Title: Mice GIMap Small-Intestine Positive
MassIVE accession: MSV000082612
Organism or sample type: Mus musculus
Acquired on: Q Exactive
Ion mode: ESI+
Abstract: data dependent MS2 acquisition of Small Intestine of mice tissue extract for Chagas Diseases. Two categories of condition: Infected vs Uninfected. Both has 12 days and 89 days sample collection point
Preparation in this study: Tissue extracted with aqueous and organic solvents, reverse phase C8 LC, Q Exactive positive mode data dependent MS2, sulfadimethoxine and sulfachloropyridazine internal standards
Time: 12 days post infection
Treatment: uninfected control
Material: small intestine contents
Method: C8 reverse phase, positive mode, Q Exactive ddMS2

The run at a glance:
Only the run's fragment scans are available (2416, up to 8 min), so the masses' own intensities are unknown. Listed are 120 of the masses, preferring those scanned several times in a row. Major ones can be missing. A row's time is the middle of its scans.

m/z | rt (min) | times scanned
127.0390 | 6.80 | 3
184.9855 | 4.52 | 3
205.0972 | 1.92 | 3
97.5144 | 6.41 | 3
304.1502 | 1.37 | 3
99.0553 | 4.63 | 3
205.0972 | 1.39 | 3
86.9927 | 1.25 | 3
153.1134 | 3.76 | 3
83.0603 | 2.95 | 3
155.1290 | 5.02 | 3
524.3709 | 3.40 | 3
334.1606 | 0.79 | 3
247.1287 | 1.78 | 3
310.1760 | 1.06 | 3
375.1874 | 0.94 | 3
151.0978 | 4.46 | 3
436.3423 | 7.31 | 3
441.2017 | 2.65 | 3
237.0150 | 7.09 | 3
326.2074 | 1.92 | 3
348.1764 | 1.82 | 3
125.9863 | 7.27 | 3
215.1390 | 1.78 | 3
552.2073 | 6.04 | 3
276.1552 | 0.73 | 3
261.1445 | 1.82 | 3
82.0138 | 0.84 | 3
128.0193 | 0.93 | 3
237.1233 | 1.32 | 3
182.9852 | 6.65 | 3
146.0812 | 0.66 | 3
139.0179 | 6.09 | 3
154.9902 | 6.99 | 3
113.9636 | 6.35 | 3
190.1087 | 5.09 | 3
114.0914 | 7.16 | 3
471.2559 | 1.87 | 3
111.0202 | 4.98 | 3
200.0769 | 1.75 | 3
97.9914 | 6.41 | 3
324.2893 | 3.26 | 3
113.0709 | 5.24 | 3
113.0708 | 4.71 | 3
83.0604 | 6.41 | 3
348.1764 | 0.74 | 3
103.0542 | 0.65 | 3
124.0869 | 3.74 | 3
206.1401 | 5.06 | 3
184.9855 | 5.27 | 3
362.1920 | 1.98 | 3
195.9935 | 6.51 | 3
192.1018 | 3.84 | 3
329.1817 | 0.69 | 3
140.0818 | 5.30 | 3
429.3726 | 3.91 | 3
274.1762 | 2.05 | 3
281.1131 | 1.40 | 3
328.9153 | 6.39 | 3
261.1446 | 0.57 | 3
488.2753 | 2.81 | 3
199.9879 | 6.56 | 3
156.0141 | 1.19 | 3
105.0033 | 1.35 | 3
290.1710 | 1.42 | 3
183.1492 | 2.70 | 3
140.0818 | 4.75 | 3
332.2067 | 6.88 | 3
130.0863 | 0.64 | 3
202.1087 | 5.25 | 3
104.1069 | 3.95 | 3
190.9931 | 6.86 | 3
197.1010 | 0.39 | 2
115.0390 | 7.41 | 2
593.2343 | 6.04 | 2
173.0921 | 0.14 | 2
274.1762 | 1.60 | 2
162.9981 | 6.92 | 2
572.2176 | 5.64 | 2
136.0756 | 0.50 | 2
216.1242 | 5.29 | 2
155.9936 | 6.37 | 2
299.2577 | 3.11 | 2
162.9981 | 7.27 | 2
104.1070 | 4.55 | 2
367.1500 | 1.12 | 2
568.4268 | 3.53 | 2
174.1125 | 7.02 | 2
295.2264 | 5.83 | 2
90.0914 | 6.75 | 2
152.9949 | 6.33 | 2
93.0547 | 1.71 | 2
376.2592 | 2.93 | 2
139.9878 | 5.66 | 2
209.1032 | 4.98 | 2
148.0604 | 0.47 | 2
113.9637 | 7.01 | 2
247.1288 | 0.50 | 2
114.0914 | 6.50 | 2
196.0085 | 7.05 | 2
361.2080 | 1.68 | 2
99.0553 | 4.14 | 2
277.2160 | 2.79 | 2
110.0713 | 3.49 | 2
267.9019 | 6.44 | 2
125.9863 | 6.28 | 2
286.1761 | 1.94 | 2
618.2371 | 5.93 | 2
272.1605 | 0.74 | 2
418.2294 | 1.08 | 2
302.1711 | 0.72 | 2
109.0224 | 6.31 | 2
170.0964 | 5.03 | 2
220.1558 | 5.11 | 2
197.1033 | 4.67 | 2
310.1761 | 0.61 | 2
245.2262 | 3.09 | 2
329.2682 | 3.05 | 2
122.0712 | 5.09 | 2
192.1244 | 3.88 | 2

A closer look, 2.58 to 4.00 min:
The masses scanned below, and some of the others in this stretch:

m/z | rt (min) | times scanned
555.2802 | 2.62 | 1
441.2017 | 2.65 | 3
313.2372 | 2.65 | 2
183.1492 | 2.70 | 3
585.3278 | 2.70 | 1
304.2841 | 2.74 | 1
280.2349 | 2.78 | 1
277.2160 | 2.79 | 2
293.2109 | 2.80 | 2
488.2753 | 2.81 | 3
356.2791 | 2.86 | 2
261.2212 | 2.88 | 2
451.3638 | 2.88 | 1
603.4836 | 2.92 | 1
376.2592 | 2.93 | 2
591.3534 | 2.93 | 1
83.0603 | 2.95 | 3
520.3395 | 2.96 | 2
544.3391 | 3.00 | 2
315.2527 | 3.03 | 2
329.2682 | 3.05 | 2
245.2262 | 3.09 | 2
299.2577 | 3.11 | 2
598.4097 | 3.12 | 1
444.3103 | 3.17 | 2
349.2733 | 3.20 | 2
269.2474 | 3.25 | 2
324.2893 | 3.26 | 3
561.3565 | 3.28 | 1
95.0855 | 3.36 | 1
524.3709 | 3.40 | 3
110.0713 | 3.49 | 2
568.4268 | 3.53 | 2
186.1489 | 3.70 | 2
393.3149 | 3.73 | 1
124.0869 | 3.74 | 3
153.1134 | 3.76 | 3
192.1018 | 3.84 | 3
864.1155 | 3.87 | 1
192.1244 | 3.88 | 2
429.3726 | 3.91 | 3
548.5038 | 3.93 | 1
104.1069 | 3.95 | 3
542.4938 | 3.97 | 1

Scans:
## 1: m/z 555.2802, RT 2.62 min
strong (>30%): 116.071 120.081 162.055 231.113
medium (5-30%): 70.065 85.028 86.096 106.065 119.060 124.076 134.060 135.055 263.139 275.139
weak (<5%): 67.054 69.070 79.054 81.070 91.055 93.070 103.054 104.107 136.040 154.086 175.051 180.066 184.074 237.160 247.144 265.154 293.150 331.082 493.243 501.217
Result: Ion formula probably C29H39N4O7+. Estimated probability 0.56.
Peak assignments:
  275.139 C15H19N2O3+
  263.139 C14H19N2O3+
  247.144 C14H19N2O2+
  231.113 C13H15N2O2+
  162.055 C9H8NO2+
  135.055 C7H7N2O+
  134.060 C8H8NO+
  124.076 C7H10NO+
  120.081 C8H10N+
  119.060 C7H7N2+
  116.071 C5H10NO2+
  106.065 C7H8N+
  86.096 C5H12N+
  85.028 C4H5O2+
  70.065 C4H8N+

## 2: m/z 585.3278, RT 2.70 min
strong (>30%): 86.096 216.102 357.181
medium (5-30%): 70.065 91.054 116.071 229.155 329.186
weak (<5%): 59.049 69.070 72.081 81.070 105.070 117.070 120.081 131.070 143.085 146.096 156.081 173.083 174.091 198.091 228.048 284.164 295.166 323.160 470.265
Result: Ion formula probably C31H45N4O7+. This ion alone may not settle the call. Estimated probability 0.56.
Peak assignments:
  357.181 C20H25N2O4+
  329.186 C19H25N2O3+
  284.164 C18H22NO2+
  229.155 C11H21N2O3+
  216.102 C13H14NO2+
  156.081 C11H10N+
  120.081 C8H10N+
  116.071 C5H10NO2+
  91.054 C7H7+
  86.096 C5H12N+
  70.065 C4H8N+
  59.049 C3H7O+

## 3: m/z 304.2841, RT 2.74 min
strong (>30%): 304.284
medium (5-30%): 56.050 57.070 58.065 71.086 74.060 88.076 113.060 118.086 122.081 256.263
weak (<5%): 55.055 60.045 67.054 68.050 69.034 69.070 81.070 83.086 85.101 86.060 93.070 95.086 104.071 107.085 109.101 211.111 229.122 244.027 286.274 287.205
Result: Tentatively N,N-bis(2-hydroxyethyl)tridecan-1-amine oxide, CCCCCCCCCCCCC[N+]([O-])(CCO)CCO or a related isomer (C17H37NO3, [M+H]+). Estimated probability 0.55. Class: Organonitrogen compounds.
Peak assignments:
  304.284 C17H38NO3+ precursor
  286.274 C17H36NO2+ (loss of H2O)
  256.263 C16H34NO+ (loss of CH4O2)
  122.081 C4H12NO3+ (loss of C13H26)
  118.086 C5H12NO2+ (loss of C12H26O)
  113.060 C6H9O2+
  88.076 C4H10NO+
  86.060 C4H8NO+
  85.101 C6H13+
  74.060 C3H8NO+
  71.086 C5H11+
  69.070 C5H9+
  60.045 C2H6NO+
  58.065 C3H8N+
  57.070 C4H9+
  56.050 C3H6N+

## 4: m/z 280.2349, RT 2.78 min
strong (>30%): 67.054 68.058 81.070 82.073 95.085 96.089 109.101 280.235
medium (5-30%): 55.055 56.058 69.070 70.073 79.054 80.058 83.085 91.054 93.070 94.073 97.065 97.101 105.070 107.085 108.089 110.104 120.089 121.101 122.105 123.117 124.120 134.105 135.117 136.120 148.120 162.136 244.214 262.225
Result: The ion is C18H31O2+. Estimated probability 0.98. Class: Fatty Acyls. What was isolated is the M+1 isotope of that ion.

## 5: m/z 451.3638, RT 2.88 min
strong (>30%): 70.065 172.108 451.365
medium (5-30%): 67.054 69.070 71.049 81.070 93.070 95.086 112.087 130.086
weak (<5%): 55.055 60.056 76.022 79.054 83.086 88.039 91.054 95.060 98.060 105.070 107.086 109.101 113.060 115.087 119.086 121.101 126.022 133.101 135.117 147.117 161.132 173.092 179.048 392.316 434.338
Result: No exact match. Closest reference: FA 18:2 amide of arginine ([M+H]+ 437.3486), shifted by +14.0157 (+CH2). (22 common, 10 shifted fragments) Likely C25H46N4O3, observed as [M+H]+. Most simply one more CH2 (methylated form or homolog), position undetermined. The link is tentative.
Peak assignments:
  451.365 C25H47N4O3+ precursor
  392.316 C24H42NO3+ (loss of CH5N3)
  173.092 C7H13N2O3+
  172.108 C7H14N3O2+
  161.132 C12H17+
  147.117 C11H15+
  135.117 C10H15+
  133.101 C10H13+
  130.086 C6H12NO2+
  121.101 C9H13+
  119.086 C9H11+
  115.087 C5H11N2O+
  112.087 C5H10N3+
  109.101 C8H13+
  107.086 C8H11+
  105.070 C8H9+
  98.060 C5H8NO+
  95.086 C7H11+
  95.060 C5H7N2+
  93.070 C7H9+
  91.054 C7H7+
  88.039 C3H6NO2+
  83.086 C6H11+
  81.070 C6H9+
  79.054 C6H7+
  71.049 C4H7O+
  70.065 C4H8N+
  69.070 C5H9+
  67.054 C5H7+
  55.055 C4H7+

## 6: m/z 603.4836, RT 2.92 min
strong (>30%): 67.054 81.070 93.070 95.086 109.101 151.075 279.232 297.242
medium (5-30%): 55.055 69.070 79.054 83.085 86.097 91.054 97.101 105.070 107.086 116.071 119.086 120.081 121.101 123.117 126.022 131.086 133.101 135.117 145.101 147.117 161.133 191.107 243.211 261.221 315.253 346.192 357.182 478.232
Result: Fragments with one fitting formula: 161.133 C12H17+, 147.117 C11H15+, 145.101 C11H13+, 135.117 C10H15+, 133.101 C10H13+, 131.086 C10H11+, 123.117 C9H15+, 121.101 C9H13+, 120.081 C8H10N+, 119.086 C9H11+, 116.071 C5H10NO2+, 109.101 C8H13+, 107.086 C8H11+, 105.070 C8H9+, 97.101 C7H13+, 95.086 C7H11+, 93.070 C7H9+, 91.054 C7H7+, 86.097 C5H12N+, 83.085 C6H11+, 81.070 C6H9+, 79.054 C6H7+, 69.070 C5H9+, 67.054 C5H7+, 55.055 C4H7+. Possible markers: 86.097 (leucine or isoleucine immonium). Formula candidates: C35H63N4O4+, score 0.20.

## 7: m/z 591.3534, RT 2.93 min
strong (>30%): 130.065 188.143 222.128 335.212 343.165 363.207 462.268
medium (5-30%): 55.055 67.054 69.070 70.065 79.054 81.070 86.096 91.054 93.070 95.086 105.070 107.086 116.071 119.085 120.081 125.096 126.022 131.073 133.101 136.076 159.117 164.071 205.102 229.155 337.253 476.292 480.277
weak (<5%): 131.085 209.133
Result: Fragments with one fitting formula: 159.117 C12H15+, 136.076 C8H10NO+, 133.101 C10H13+, 130.065 C9H8N+, 125.096 C8H13O+, 120.081 C8H10N+, 119.085 C9H11+, 116.071 C5H10NO2+, 107.086 C8H11+, 105.070 C8H9+, 95.086 C7H11+, 93.070 C7H9+, 91.054 C7H7+, 86.096 C5H12N+, 81.070 C6H9+, 79.054 C6H7+, 70.065 C4H8N+, 69.070 C5H9+, 67.054 C5H7+, 55.055 C4H7+. Possible markers: 130.065 (indole methylene), 120.081 (phenylalanine immonium), 86.096 (leucine or isoleucine immonium). Formula candidates: C34H47N4O5+, score 0.12.

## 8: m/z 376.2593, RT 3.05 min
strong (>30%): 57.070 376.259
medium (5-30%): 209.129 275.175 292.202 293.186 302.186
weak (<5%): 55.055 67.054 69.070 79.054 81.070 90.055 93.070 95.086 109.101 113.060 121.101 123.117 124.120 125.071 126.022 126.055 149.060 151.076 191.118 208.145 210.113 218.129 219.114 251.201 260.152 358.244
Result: Likely CC(C)(C)C(=O)Nc1cc(NC(=O)C(C)(C)C)cc(NC(=O)C(C)(C)C)c1 (C21H33N3O3, [M+H]+). Estimated probability 0.73. Class: Benzene and substituted derivatives.
Peak assignments:
  376.259 C21H34N3O3+ precursor
  302.186 C17H24N3O2+ (loss of C4H10O)
  293.186 C16H25N2O3+ (loss of C5H9N)
  292.202 C16H26N3O2+ (*Nc1cc(NC(=O)C(C)(C)C)cc(NC(=O)C(C)(C)C)c1)
  275.175 C16H23N2O2+ (*c1cc(NC(=O)C(C)(C)C)cc(NC(=O)C(C)(C)C)c1)
  251.201 C16H27O2+ (loss of C5H7N3O)
  219.114 C12H15N2O2+ (loss of C9H19NO)
  218.129 C12H16N3O+ (loss of C9H18O2)
  209.129 C11H17N2O2+ (loss of C10H17NO)
  208.145 C11H18N3O+ (loss of C10H16O2)
  151.076 C9H11O2+
  126.055 C6H8NO2+
  125.071 C6H9N2O+
  123.117 C9H15+
  95.086 C7H11+
  81.070 C6H9+
  69.070 C5H9+
  67.054 C5H7+
  57.070 C4H9+ (*C(C)(C)C)
Ranked candidates for C21H33N3O3 [M+H]+:
  CC(C)(C)C(=O)Nc1cc(NC(=O)C(C)(C)C)cc(NC(=O)C(C)(C)C)c1 0.73
  none of these 0.27

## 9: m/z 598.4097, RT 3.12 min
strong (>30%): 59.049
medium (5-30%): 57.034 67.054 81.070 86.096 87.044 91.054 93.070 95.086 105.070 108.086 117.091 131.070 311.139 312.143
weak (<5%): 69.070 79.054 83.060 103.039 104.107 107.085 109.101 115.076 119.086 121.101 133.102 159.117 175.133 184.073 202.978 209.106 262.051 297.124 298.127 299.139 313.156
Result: Ion formula probably C36H56NO6+. Estimated probability 0.52.
Peak assignments:
  131.070 C6H11O3+
  117.091 C6H13O2+
  115.076 C6H11O2+
  107.085 C8H11+
  105.070 C8H9+
  104.107 C5H14NO+
  95.086 C7H11+
  93.070 C7H9+
  91.054 C7H7+
  87.044 C4H7O2+
  86.096 C5H12N+
  81.070 C6H9+
  67.054 C5H7+
  59.049 C3H7O+
  57.034 C3H5O+

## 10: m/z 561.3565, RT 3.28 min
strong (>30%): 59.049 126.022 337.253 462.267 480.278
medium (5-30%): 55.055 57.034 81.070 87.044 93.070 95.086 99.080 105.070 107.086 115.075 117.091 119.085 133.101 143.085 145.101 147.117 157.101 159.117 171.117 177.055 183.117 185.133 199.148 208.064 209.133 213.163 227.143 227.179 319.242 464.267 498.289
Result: C28H53N2O7S+; most likely C28H49NO7S as [M+NH4]+. No structure assigned. Estimated probability 0.83. Class: Steroids and steroid derivatives.
Peak assignments:
  498.289 C26H44NO6S+
  480.278 C26H42NO5S+
  464.267 C22H42NO7S+ (loss of C6H11N)
  462.267 C26H40NO4S+
  337.253 C16H37N2O3S+
  319.242 C16H35N2O2S+
  227.179 C17H23+
  227.143 C16H19O+
  213.163 C16H21+
  208.064 C7H14NO4S+
  199.148 C15H19+
  185.133 C14H17+
  183.117 C14H15+
  177.055 C10H9O3+
  171.117 C13H15+
  159.117 C12H15+
  157.101 C12H13+
  147.117 C11H15+
  145.101 C11H13+
  143.085 C11H11+
  133.101 C10H13+
  126.022 C2H8NO3S+
  119.085 C9H11+
  117.091 C6H13O2+
  115.075 C6H11O2+
  107.086 C8H11+
  105.070 C8H9+
  99.080 C6H11O+
  95.086 C7H11+
  93.070 C7H9+
  87.044 C4H7O2+
  81.070 C6H9+
  59.049 C3H7O+
  57.034 C3H5O+
  55.055 C4H7+
Ranked candidates for C28H49NO7S [M+NH4]+:
  CCOC1CCC2(C)C(C1)CC(O)C1C2CC(O)C2(C)C(C(C)CCC(=O)NCCS(=O)(=O)O)CCC12 (in silico) 0.07
  CCOC1CC2CC(O)CCC2(C)C2CC(O)C3(C)C(C(C)CCC(=O)NCCS(=O)(=O)O)CCC3C12 (in silico) 0.06
  none of these 0.87

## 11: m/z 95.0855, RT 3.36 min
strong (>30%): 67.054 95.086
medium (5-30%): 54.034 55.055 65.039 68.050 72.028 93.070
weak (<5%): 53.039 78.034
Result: The ion is C7H11+. This scan alone may not settle the call. Estimated probability 0.98.
Peak assignments:
  95.086 C7H11+ precursor
  67.054 C5H7+ (loss of C2H4)
  65.039 C5H5+ (loss of C2H6)
  55.055 C4H7+ (loss of C3H4)
Ranked candidates for C7H12O [M+H-H2O]+:
  2E,4Z-Heptadien-1-ol, CCC=CC=CCO 0.12
  none of these 0.88

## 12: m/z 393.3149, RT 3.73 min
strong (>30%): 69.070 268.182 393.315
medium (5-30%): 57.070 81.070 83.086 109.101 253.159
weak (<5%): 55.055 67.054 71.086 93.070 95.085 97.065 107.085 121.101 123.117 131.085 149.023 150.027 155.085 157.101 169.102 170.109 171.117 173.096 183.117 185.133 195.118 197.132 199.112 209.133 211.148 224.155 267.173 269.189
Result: [M+H]+ of C28H40O; best candidate, uncertain: Ergosta-4,6,8(14),22-tetraen-3-one, CC(C)C(C)C=CC(C)C1CCC2=C3C=CC4=CC(=O)CCC4(C)C3CCC21C. Estimated probability 0.66.
Peak assignments:
  393.315 C28H41O+ precursor
  269.189 C19H25O+ (loss of C9H16)
  268.182 C19H24O+•
  253.159 C18H21O+ (loss of C10H20)
  211.148 C16H19+ (loss of C12H22O)
  209.133 C16H17+ (loss of C12H24O)
  199.112 C14H15O+ (loss of C14H26)
  197.132 C15H17+ (loss of C13H24O)
  195.118 C15H15+ (loss of C13H26O)
  185.133 C14H17+
  183.117 C14H15+
  173.096 C12H13O+
  171.117 C13H15+
  169.102 C13H13+
  157.101 C12H13+
  155.085 C12H11+
  131.085 C10H11+
  123.117 C9H15+
  121.101 C9H13+
  109.101 C8H13+
  107.085 C8H11+
  97.065 C6H9O+
  95.085 C7H11+
  93.070 C7H9+
  83.086 C6H11+
  81.070 C6H9+
  71.086 C5H11+
  69.070 C5H9+
  67.054 C5H7+
  57.070 C4H9+
  55.055 C4H7+
Ranked candidates for C28H40O [M+H]+:
  Ergosta-4,6,8(14),22-tetraen-3-one, CC(C)C(C)C=CC(C)C1CCC2=C3C=CC4=CC(=O)CCC4(C)C3CCC21C 0.66
  none of these 0.34

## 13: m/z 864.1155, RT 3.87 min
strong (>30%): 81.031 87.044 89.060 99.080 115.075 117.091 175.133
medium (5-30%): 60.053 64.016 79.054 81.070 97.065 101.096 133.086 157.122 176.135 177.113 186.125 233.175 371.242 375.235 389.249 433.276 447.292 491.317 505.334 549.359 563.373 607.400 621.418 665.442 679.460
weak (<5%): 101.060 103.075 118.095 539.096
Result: Fragments with one fitting formula: 157.122 C9H17O2+, 133.086 C6H13O3+, 117.091 C6H13O2+, 115.075 C6H11O2+, 101.096 C6H13O+, 99.080 C6H11O+, 97.065 C6H9O+, 89.060 C4H9O2+, 87.044 C4H7O2+, 81.070 C6H9+, 79.054 C6H7+. Possible markers: 133.086 (polyethylene glycol unit), 89.060 (polyethylene glycol unit).

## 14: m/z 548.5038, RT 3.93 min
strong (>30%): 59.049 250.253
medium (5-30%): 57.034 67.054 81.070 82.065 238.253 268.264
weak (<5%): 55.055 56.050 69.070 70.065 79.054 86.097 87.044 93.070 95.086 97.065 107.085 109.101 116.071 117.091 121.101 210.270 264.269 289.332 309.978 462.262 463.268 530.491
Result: C35H66NO3+; most likely C35H65NO3 as [M+H]+. No structure assigned. Estimated probability 0.84.
Peak assignments:
  268.264 C17H34NO+
  250.253 C17H32N+
  238.253 C16H32N+
  95.086 C7H11+
  87.044 C4H7O2+
  82.065 C5H8N+
  81.070 C6H9+
  67.054 C5H7+
  59.049 C3H7O+
  57.034 C3H5O+

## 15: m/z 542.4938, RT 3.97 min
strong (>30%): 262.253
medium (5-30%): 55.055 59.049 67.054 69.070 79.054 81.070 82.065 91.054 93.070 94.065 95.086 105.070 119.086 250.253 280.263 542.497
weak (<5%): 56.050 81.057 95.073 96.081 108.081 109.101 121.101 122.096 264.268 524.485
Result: Tentatively the lipid Cer 36:4;O2 (C36H65NO3, [M+H-H2O]+). Estimated probability 0.58.
Peak assignments:
  542.497 C36H64NO2+ precursor
  280.263 C18H34NO+
  262.253 C18H32N+
  250.253 C17H32N+
  119.086 C9H11+
  105.070 C8H9+
  96.081 C6H10N+
  95.086 C7H11+
  94.065 C6H8N+
  93.070 C7H9+
  91.054 C7H7+
  82.065 C5H8N+
  81.070 C6H9+
  79.054 C6H7+
  69.070 C5H9+
  67.054 C5H7+
  59.049 C3H7O+
  55.055 C4H7+

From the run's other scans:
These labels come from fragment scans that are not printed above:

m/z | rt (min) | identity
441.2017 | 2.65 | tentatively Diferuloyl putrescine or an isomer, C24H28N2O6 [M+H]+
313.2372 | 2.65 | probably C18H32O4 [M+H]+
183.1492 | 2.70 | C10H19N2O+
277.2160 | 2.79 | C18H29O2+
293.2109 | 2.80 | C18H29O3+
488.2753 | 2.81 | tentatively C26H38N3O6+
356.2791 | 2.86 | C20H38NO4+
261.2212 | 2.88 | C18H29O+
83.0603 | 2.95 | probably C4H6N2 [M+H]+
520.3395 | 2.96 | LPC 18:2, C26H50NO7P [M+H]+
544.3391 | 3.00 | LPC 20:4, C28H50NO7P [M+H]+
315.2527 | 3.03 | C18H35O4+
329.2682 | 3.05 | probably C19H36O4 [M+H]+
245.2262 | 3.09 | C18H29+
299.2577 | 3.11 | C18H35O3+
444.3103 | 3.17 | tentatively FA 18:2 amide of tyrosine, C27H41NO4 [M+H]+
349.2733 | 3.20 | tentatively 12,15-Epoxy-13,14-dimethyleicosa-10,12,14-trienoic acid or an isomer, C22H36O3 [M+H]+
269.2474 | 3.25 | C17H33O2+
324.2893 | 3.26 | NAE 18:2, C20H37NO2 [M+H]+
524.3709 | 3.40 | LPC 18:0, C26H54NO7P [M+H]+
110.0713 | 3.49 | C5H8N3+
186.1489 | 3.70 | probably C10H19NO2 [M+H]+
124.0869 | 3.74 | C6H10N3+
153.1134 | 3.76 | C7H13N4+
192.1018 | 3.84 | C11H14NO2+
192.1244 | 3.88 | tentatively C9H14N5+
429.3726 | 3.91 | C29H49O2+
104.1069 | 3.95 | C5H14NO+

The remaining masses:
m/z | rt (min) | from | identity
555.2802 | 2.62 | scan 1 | tentatively C29H39N4O7+
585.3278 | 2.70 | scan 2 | tentatively C31H45N4O7+
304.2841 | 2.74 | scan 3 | tentatively N,N-bis(2-hydroxyethyl)tridecan-1-amine oxide or an isomer, C17H37NO3 [M+H]+, usually a lab contaminant
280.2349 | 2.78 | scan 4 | perhaps an isotope peak of C18H31O2+
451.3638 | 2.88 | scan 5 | probably C25H46N4O3 [M+H]+
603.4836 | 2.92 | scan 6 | unassigned
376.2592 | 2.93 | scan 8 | likely CC(C)(C)C(=O)Nc1cc(NC(=O)C(C)(C)C)cc(NC(=O)C(C)(C)C)c1, C21H33N3O3 [M+H]+, usually a lab contaminant
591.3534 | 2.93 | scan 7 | unassigned
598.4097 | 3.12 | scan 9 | tentatively C36H56NO6+
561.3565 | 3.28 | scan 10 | probably C28H49NO7S [M+NH4]+
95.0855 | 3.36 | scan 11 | probably C7H11+
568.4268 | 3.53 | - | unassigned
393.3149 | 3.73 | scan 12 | tentatively Ergosta-4,6,8(14),22-tetraen-3-one, C28H40O [M+H]+
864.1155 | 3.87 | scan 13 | unassigned
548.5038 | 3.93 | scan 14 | probably C35H65NO3 [M+H]+
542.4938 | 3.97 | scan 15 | tentatively Cer 36:4;O2, C36H65NO3 [M+H-H2O]+